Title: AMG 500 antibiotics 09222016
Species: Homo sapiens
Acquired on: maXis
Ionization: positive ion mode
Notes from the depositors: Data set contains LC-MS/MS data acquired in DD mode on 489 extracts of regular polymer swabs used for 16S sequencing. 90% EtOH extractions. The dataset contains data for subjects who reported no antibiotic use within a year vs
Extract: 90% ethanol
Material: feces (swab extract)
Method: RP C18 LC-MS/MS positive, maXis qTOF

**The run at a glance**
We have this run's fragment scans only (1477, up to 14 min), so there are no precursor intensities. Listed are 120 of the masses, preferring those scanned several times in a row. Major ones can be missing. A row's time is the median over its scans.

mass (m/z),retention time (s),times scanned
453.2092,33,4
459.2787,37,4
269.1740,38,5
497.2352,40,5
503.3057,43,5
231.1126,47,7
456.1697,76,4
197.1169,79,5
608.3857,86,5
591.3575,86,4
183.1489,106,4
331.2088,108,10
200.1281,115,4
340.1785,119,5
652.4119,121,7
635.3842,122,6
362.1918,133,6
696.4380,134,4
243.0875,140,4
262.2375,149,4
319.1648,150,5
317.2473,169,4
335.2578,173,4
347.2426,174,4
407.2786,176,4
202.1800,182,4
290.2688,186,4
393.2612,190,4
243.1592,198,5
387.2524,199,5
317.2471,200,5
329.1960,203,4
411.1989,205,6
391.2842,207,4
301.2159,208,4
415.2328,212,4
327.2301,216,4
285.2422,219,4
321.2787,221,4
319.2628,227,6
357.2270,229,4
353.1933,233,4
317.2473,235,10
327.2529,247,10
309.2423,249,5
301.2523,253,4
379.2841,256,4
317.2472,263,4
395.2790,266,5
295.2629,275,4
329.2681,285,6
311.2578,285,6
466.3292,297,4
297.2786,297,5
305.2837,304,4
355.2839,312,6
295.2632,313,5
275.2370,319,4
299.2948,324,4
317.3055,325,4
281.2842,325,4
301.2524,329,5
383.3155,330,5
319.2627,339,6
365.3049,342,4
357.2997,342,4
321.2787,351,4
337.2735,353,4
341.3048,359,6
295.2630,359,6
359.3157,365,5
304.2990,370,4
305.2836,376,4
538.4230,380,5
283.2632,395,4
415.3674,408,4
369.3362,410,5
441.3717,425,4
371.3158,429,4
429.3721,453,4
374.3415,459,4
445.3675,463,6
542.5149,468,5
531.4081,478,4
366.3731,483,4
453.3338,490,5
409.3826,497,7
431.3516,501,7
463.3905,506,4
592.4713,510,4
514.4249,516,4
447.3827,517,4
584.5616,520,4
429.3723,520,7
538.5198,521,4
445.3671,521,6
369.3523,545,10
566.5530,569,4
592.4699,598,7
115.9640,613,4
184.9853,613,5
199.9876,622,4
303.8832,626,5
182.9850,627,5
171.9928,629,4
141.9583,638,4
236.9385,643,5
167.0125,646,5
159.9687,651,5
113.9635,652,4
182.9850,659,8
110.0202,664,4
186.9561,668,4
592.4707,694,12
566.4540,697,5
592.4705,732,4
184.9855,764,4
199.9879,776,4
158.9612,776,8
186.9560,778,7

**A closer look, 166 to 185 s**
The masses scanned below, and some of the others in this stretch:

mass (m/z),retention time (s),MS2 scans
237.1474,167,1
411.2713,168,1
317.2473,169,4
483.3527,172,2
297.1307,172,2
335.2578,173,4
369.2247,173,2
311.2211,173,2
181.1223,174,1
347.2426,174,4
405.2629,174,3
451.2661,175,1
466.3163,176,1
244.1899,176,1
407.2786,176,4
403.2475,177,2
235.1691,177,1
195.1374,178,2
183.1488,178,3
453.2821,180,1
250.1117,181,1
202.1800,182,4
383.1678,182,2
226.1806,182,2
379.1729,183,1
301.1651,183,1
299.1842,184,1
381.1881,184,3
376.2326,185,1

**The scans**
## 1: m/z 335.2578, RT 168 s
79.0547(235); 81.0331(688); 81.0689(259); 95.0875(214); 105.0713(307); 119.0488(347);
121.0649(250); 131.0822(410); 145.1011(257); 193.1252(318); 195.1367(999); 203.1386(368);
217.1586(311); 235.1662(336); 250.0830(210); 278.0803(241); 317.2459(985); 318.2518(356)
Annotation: Ion formula C21H35O3+; adduct and structure open.

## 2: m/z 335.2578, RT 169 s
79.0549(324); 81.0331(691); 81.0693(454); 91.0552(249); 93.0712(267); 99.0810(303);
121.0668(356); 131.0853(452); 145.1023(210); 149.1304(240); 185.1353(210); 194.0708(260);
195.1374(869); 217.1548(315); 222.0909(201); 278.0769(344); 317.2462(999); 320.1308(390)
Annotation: Ion formula C21H35O3+; adduct and structure open. (p = 0.99).
Fragment ions:
  m/z 79.0549 C6H7+
  m/z 81.0331 C5H5O+
  m/z 81.0693 C6H9+
  m/z 99.0810 C6H11O+
  m/z 131.0853 C10H11+
  m/z 195.1374 C12H19O2+ loss of C9H16O
  m/z 317.2462 C21H33O2+ loss of H2O
Possible structures for C21H34O3 [M+H]+ (probability):
  CC(=O)C1(O)CCC2C3CCC4CC(O)CCC4(C)C3CCC21C: 8%
  not listed: 92%

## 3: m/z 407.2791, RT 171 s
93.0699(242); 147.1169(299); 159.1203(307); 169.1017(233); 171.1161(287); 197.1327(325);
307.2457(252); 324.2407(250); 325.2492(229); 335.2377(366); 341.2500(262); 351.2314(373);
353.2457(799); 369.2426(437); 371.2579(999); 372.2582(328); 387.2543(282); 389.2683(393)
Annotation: Ion formula C24H39O5+; adduct and structure open. (p = 1.00). Class: Steroids and steroid derivatives.
Fragment ions:
  m/z 93.0699 C7H9+
  m/z 147.1169 C11H15+
  m/z 169.1017 C13H13+
  m/z 171.1161 C13H15+
  m/z 197.1327 C15H17+
  m/z 307.2457 C16H35O5+ loss of C8H4
  m/z 335.2377 C24H31O+
  m/z 353.2457 C24H33O2+ loss of 3 H2O
  m/z 371.2579 C24H35O3+ loss of 2 H2O
  m/z 389.2683 C24H37O4+ loss of H2O

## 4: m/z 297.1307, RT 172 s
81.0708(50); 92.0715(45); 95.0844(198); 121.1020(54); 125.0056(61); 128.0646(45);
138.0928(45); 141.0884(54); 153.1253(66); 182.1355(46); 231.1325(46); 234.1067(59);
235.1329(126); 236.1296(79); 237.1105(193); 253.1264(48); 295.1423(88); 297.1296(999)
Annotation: Ion formula probably C13H22NaO6+.

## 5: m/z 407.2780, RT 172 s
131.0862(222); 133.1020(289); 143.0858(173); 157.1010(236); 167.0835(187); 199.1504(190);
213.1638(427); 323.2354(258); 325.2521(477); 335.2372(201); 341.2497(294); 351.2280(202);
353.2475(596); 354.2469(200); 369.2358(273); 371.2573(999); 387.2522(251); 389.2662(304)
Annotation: Ion formula C24H39O5+; adduct and structure open. (p = 1.00).
Fragment ions:
  m/z 131.0862 C10H11+
  m/z 143.0858 C11H11+
  m/z 157.1010 C12H13+
  m/z 213.1638 C16H21+ loss of C8H18O5
  m/z 323.2354 C23H31O+
  m/z 325.2521 C23H33O+
  m/z 335.2372 C24H31O+
  m/z 353.2475 C24H33O2+ loss of 3 H2O
  m/z 371.2573 C24H35O3+ loss of 2 H2O
  m/z 389.2662 C24H37O4+ loss of H2O

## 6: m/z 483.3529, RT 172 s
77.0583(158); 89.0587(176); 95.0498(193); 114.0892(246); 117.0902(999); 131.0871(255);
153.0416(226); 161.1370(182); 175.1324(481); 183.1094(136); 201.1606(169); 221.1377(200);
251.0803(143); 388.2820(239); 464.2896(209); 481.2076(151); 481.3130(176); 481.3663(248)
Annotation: Tentatively PPG (8), CC(O)COC(C)COC(C)COC(C)COC(C)COC(C)COC(C)COC(C)CO (C24H50O9, [M+H]+).

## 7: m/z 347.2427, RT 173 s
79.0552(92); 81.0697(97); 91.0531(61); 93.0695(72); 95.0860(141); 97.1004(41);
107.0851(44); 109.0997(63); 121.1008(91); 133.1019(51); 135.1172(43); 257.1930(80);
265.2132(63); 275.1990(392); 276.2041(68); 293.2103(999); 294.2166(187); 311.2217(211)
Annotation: Likely formula C18H34O6 ([M+H]+, ion C18H35O6+). (p = 0.97). Class: Fatty Acyls.
Fragment ions:
  m/z 81.0697 C6H9+
  m/z 91.0531 C7H7+
  m/z 93.0695 C7H9+
  m/z 95.0860 C7H11+
  m/z 97.1004 C7H13+
  m/z 107.0851 C8H11+
  m/z 121.1008 C9H13+
  m/z 133.1019 C10H13+
  m/z 135.1172 C10H15+
  m/z 275.1990 C18H27O2+
  m/z 293.2103 C18H29O3+ loss of 3 H2O
  m/z 311.2217 C18H31O4+ loss of 2 H2O

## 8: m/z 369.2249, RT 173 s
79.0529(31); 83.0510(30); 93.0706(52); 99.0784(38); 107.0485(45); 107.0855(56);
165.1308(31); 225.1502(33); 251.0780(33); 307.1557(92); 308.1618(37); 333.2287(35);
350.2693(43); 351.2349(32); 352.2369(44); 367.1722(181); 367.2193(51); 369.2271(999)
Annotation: Elutes with scan 7, and the two masses fit one molecule, C18H34O6, as [M+H]+ there and [M+Na]+ here. Going by this scan only: Small ions: 107.0855 C8H11+. No formula scored well. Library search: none.

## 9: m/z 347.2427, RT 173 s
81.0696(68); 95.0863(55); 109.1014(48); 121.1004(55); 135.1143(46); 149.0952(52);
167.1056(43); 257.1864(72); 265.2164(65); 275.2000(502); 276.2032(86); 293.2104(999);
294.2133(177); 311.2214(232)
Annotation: Likely formula C18H34O6 ([M+H]+, ion C18H35O6+). (p = 0.97). Class: Fatty Acyls.
Fragment ions:
  m/z 81.0696 C6H9+
  m/z 95.0863 C7H11+
  m/z 109.1014 C8H13+
  m/z 121.1004 C9H13+
  m/z 149.0952 C10H13O+
  m/z 167.1056 C10H15O2+
  m/z 265.2164 C17H29O2+
  m/z 275.2000 C18H27O2+
  m/z 293.2104 C18H29O3+ loss of 3 H2O
  m/z 311.2214 C18H31O4+ loss of 2 H2O

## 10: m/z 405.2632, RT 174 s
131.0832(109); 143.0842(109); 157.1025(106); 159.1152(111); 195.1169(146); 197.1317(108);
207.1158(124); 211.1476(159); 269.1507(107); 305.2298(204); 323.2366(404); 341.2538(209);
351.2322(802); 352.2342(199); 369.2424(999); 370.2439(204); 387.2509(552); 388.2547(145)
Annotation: Likely formula C24H36O5 ([M+H]+, ion C24H37O5+). (p = 0.94). Class: Steroids and steroid derivatives.
Fragment ions:
  m/z 195.1169 C15H15+
  m/z 197.1317 C15H17+
  m/z 207.1158 C16H15+
  m/z 211.1476 C16H19+ loss of C8H18O5
  m/z 323.2366 C23H31O+
  m/z 351.2322 C24H31O2+ loss of 3 H2O
  m/z 369.2424 C24H33O3+ loss of 2 H2O
  m/z 387.2509 C24H35O4+ loss of H2O
Possible structures for C24H36O5 [M+H]+ (probability):
  7beta-hydroxy-3,12-dioxo-5beta-cholan-24-oate, CC(CCC(=O)O)C1CCC2C3C(O)CC4CC(=O)CCC4(C)C3CC(=O)C12C: 19%
  3alpha-Hydroxy-1,7-dioxo-5beta-cholan-24-oic Acid, CC(CCC(=O)O)C1CCC2C3C(=O)CC4CC(O)CC(=O)C4(C)C3CCC12C: 5%
  6,7-diketolithocholic acid, CC(CCC(=O)O)C1CCC2C3C(=O)C(=O)C4CC(O)CCC4(C)C3CCC12C: 5%
  2beta,3beta-Dihydroxy-6-oxo-5alpha-chol-7-en-24-oic acid, CC(CCC(=O)O)C1CCC2C3=CC(=O)C4CC(O)C(O)CC4(C)C3CCC21C: 3%
  not listed: 68%

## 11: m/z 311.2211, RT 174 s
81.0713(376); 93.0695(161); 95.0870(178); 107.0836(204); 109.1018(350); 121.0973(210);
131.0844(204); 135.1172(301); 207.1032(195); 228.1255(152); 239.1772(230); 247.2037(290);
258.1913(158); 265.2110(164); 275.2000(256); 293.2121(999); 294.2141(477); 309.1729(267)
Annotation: Elutes with scan 7, and the two masses fit one molecule, C18H34O6, as [M+H]+ there and [M+H-2H2O]+ here. The ion is then C18H31O4+.

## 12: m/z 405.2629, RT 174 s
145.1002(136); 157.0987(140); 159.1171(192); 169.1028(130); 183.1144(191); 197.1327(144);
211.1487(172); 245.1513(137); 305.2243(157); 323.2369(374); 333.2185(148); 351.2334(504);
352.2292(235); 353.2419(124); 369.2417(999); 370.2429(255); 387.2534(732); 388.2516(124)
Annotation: Likely formula C24H36O5 ([M+H]+, ion C24H37O5+). (p = 0.94). Class: Steroids and steroid derivatives.
Fragment ions:
  m/z 145.1002 C11H13+
  m/z 159.1171 C12H15+
  m/z 197.1327 C15H17+
  m/z 211.1487 C16H19+ loss of C8H18O5
  m/z 305.2243 C23H29+
  m/z 323.2369 C23H31O+
  m/z 369.2417 C24H33O3+ loss of 2 H2O
  m/z 387.2534 C24H35O4+ loss of H2O
Possible structures for C24H36O5 [M+H]+ (probability):
  7beta-hydroxy-3,12-dioxo-5beta-cholan-24-oate, CC(CCC(=O)O)C1CCC2C3C(O)CC4CC(=O)CCC4(C)C3CC(=O)C12C: 19%
  3alpha-Hydroxy-1,7-dioxo-5beta-cholan-24-oic Acid, CC(CCC(=O)O)C1CCC2C3C(=O)CC4CC(O)CC(=O)C4(C)C3CCC12C: 5%
  6,7-diketolithocholic acid, CC(CCC(=O)O)C1CCC2C3C(=O)C(=O)C4CC(O)CCC4(C)C3CCC12C: 5%
  2beta,3beta-Dihydroxy-6-oxo-5alpha-chol-7-en-24-oic acid, CC(CCC(=O)O)C1CCC2C3=CC(=O)C4CC(O)C(O)CC4(C)C3CCC21C: 3%
  not listed: 68%

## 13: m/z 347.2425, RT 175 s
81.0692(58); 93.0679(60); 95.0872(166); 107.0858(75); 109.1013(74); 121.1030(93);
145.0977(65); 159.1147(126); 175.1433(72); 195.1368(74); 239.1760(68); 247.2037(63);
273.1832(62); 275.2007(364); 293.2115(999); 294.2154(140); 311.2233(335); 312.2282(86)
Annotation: Likely formula C18H34O6 ([M+H]+, ion C18H35O6+). (p = 0.84).
Fragment ions:
  m/z 81.0692 C6H9+
  m/z 107.0858 C8H11+
  m/z 109.1013 C8H13+
  m/z 275.2007 C18H27O2+
  m/z 293.2115 C18H29O3+ loss of 3 H2O
Possible structures for C18H34O6 [M+H]+ (probability):
  Phloionic acid, O=C(O)CCCCCCCC(O)C(O)CCCCCCCC(=O)O: 38%
  CCCCCC(O)C(O)C1OC1C(O)CCCCCCCC(=O)O: 5%
  not listed: 57%

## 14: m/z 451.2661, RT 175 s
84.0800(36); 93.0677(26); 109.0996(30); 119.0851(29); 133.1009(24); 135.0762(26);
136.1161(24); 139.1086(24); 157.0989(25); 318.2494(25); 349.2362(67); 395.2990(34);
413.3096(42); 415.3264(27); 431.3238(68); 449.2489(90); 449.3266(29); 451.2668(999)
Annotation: Small ions: 133.1009 C10H13+, 119.0851 C9H11+, 84.0800 C5H10N+. No formula scored well. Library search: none.

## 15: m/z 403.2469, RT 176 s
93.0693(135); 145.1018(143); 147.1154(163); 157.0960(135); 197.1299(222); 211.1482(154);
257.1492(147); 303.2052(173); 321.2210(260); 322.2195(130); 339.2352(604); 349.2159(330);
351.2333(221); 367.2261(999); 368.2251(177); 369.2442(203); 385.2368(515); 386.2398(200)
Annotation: Ion formula C24H35O5+; adduct and structure open. This scan alone may not settle the call.

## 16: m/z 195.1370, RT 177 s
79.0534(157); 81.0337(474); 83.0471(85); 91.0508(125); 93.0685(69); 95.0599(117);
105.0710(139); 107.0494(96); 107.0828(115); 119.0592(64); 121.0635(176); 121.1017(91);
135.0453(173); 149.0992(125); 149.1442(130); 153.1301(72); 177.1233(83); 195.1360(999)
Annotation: Small ions: 121.1017 C9H13+, 107.0494 C7H7O+, 81.0337 C5H5O+, 79.0534 C6H7+. No formula scored well. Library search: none.

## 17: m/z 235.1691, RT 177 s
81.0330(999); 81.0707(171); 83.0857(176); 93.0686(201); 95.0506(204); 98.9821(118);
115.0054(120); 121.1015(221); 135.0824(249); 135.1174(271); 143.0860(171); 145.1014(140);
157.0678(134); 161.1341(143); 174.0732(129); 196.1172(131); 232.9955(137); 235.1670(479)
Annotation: Ion formula C15H23O2+; adduct and structure open. (p = 1.00).
Fragment ions:
  m/z 81.0330 C5H5O+ loss of C10H18O
  m/z 81.0707 C6H9+ loss of C9H14O2
  m/z 83.0857 C6H11+ loss of C9H12O2
  m/z 121.1015 C9H13+ loss of C6H10O2
  m/z 135.1174 C10H15+ loss of C5H8O2
  m/z 145.1014 C11H13+ loss of C4H10O2
  m/z 235.1670 precursor

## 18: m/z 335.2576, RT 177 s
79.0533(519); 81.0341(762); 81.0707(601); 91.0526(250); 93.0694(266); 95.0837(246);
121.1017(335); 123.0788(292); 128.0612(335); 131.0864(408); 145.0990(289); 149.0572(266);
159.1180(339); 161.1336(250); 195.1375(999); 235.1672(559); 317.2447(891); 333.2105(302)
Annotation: Ion formula C21H35O3+; adduct and structure open.

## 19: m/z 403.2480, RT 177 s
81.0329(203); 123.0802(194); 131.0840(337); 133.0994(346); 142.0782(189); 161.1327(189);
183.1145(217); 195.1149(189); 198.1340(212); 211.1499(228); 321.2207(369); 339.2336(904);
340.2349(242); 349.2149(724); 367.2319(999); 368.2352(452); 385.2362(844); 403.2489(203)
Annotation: Ion formula C24H35O5+; adduct and structure open.

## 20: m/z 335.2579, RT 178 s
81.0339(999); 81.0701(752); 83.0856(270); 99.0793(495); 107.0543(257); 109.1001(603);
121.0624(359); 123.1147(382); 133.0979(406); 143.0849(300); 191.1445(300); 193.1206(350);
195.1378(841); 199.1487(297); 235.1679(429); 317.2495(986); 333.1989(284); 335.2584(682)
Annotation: Ion formula C21H35O3+; adduct and structure open.

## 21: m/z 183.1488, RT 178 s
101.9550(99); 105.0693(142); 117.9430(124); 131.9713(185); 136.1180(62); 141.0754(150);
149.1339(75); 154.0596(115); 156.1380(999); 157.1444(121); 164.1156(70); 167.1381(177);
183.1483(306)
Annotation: Ion formula probably C10H19N2O+. (p = 0.67).
Fragment ions:
  m/z 105.0693 C8H9+
  m/z 156.1380 C9H18NO+ loss of HCN
  m/z 183.1483 precursor

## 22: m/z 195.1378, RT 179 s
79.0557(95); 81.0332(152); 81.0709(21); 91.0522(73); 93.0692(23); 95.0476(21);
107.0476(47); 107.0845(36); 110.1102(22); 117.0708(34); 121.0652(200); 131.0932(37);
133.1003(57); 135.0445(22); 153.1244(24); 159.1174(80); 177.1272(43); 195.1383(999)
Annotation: Likely formula C12H20O3 ([M+H-H2O]+, ion C12H19O2+). This scan alone may not settle the call. (p = 0.81).
Fragment ions:
  m/z 81.0332 C5H5O+ loss of C7H14O
  m/z 93.0692 C7H9+ loss of C5H10O2
  m/z 107.0845 C8H11+ loss of C4H8O2
  m/z 121.0652 C8H9O+ loss of C4H10O
  m/z 133.1003 C10H13+ loss of C2H6O2
  m/z 159.1174 C12H15+ loss of 2 H2O
  m/z 177.1272 C12H17O+ loss of H2O
  m/z 195.1383 precursor

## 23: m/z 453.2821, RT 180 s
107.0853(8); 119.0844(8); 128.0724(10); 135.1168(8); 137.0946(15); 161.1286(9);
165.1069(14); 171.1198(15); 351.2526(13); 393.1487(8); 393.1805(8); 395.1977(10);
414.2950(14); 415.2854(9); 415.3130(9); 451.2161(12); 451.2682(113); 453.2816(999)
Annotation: Small ions: 135.1168 C10H15+, 119.0844 C9H11+, 107.0853 C8H11+. No formula scored well. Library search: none.

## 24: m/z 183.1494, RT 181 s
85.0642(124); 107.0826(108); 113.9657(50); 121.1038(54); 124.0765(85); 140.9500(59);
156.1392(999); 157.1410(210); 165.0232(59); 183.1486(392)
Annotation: Ion formula C10H19N2O+; adduct and structure open. This scan alone may not settle the call.

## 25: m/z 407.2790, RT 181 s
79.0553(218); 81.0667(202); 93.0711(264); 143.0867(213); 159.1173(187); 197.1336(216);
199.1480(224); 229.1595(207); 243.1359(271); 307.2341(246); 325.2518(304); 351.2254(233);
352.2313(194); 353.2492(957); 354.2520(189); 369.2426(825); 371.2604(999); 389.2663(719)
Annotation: Likely formula C24H38O5 ([M+H]+, ion C24H39O5+).

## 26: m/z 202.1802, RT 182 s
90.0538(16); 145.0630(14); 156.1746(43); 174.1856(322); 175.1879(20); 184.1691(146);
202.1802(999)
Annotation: Likely formula C11H23NO2 ([M+H]+, ion C11H24NO2+). (p = 0.96).
Fragment ions:
  m/z 156.1746 C10H22N+ loss of CH2O2
  m/z 174.1856 C10H24NO+ loss of CO
  m/z 184.1691 C11H22NO+ loss of H2O
  m/z 202.1802 precursor
Possible structures for C11H23NO2 [M+H]+ (probability):
  CCCCCCCCN(C=O)CCO (in silico): 18%
  not listed: 82%

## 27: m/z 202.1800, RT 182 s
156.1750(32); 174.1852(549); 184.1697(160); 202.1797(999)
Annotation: Likely formula C11H23NO2 ([M+H]+, ion C11H24NO2+). (p = 0.97).
Fragment ions:
  m/z 156.1750 C10H22N+ loss of CH2O2
  m/z 174.1852 C10H24NO+ loss of CO
  m/z 184.1697 C11H22NO+ loss of H2O
  m/z 202.1797 precursor
Possible structures for C11H23NO2 [M+H]+ (probability):
  CCCCCCCCN(C=O)CCO (in silico): 18%
  not listed: 82%

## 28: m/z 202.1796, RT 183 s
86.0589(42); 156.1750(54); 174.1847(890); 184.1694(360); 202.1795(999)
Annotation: Likely formula C11H23NO2 ([M+H]+, ion C11H24NO2+). (p = 0.97).
Fragment ions:
  m/z 86.0589 C4H8NO+ loss of C7H16O
  m/z 156.1750 C10H22N+ loss of CH2O2
  m/z 174.1847 C10H24NO+ loss of CO
  m/z 184.1694 C11H22NO+ loss of H2O
  m/z 202.1795 precursor
Possible structures for C11H23NO2 [M+H]+ (probability):
  CCCCCCCCN(C=O)CCO (in silico): 18%
  not listed: 82%

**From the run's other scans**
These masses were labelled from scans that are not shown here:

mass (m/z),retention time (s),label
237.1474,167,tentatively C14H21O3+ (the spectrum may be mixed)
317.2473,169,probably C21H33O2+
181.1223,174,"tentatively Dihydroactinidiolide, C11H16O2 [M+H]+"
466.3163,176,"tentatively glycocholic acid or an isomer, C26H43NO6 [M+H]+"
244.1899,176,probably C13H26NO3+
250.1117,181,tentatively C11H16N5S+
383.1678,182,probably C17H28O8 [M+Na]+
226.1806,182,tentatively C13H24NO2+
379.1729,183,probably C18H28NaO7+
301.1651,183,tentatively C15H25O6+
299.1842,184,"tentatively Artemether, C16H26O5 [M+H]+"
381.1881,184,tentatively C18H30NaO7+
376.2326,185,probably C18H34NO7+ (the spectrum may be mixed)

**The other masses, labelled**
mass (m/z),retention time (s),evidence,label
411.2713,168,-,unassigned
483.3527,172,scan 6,"tentatively PPG (8), C24H50O9 [M+H]+, usually a lab contaminant"
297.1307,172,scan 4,tentatively C13H22NaO6+
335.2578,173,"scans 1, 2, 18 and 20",probably C21H35O3+
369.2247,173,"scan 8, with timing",probably [M+Na]+ of the molecule that gives 347.2426 (C18H34O6)
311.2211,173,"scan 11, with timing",probably [M+H-2H2O]+ of the molecule that gives 347.2426 (C18H34O6)
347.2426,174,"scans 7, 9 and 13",probably C18H34O6 [M+H]+
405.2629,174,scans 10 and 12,probably C24H36O5 [M+H]+
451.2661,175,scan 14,unassigned
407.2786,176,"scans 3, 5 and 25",probably C24H38O5 [M+H]+
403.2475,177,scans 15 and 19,probably C24H35O5+
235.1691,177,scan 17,C15H23O2+
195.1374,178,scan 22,probably C12H20O3 [M+H-H2O]+
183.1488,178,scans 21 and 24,tentatively C10H19N2O+
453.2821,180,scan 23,unassigned
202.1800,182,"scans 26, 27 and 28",probably C11H23NO2 [M+H]+

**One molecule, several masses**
- At 174 s, 3 masses probably come from one molecule, C18H34O6: 347.2426 [M+H]+, 369.2247 [M+Na]+ and 311.2211 [M+H-2H2O]+.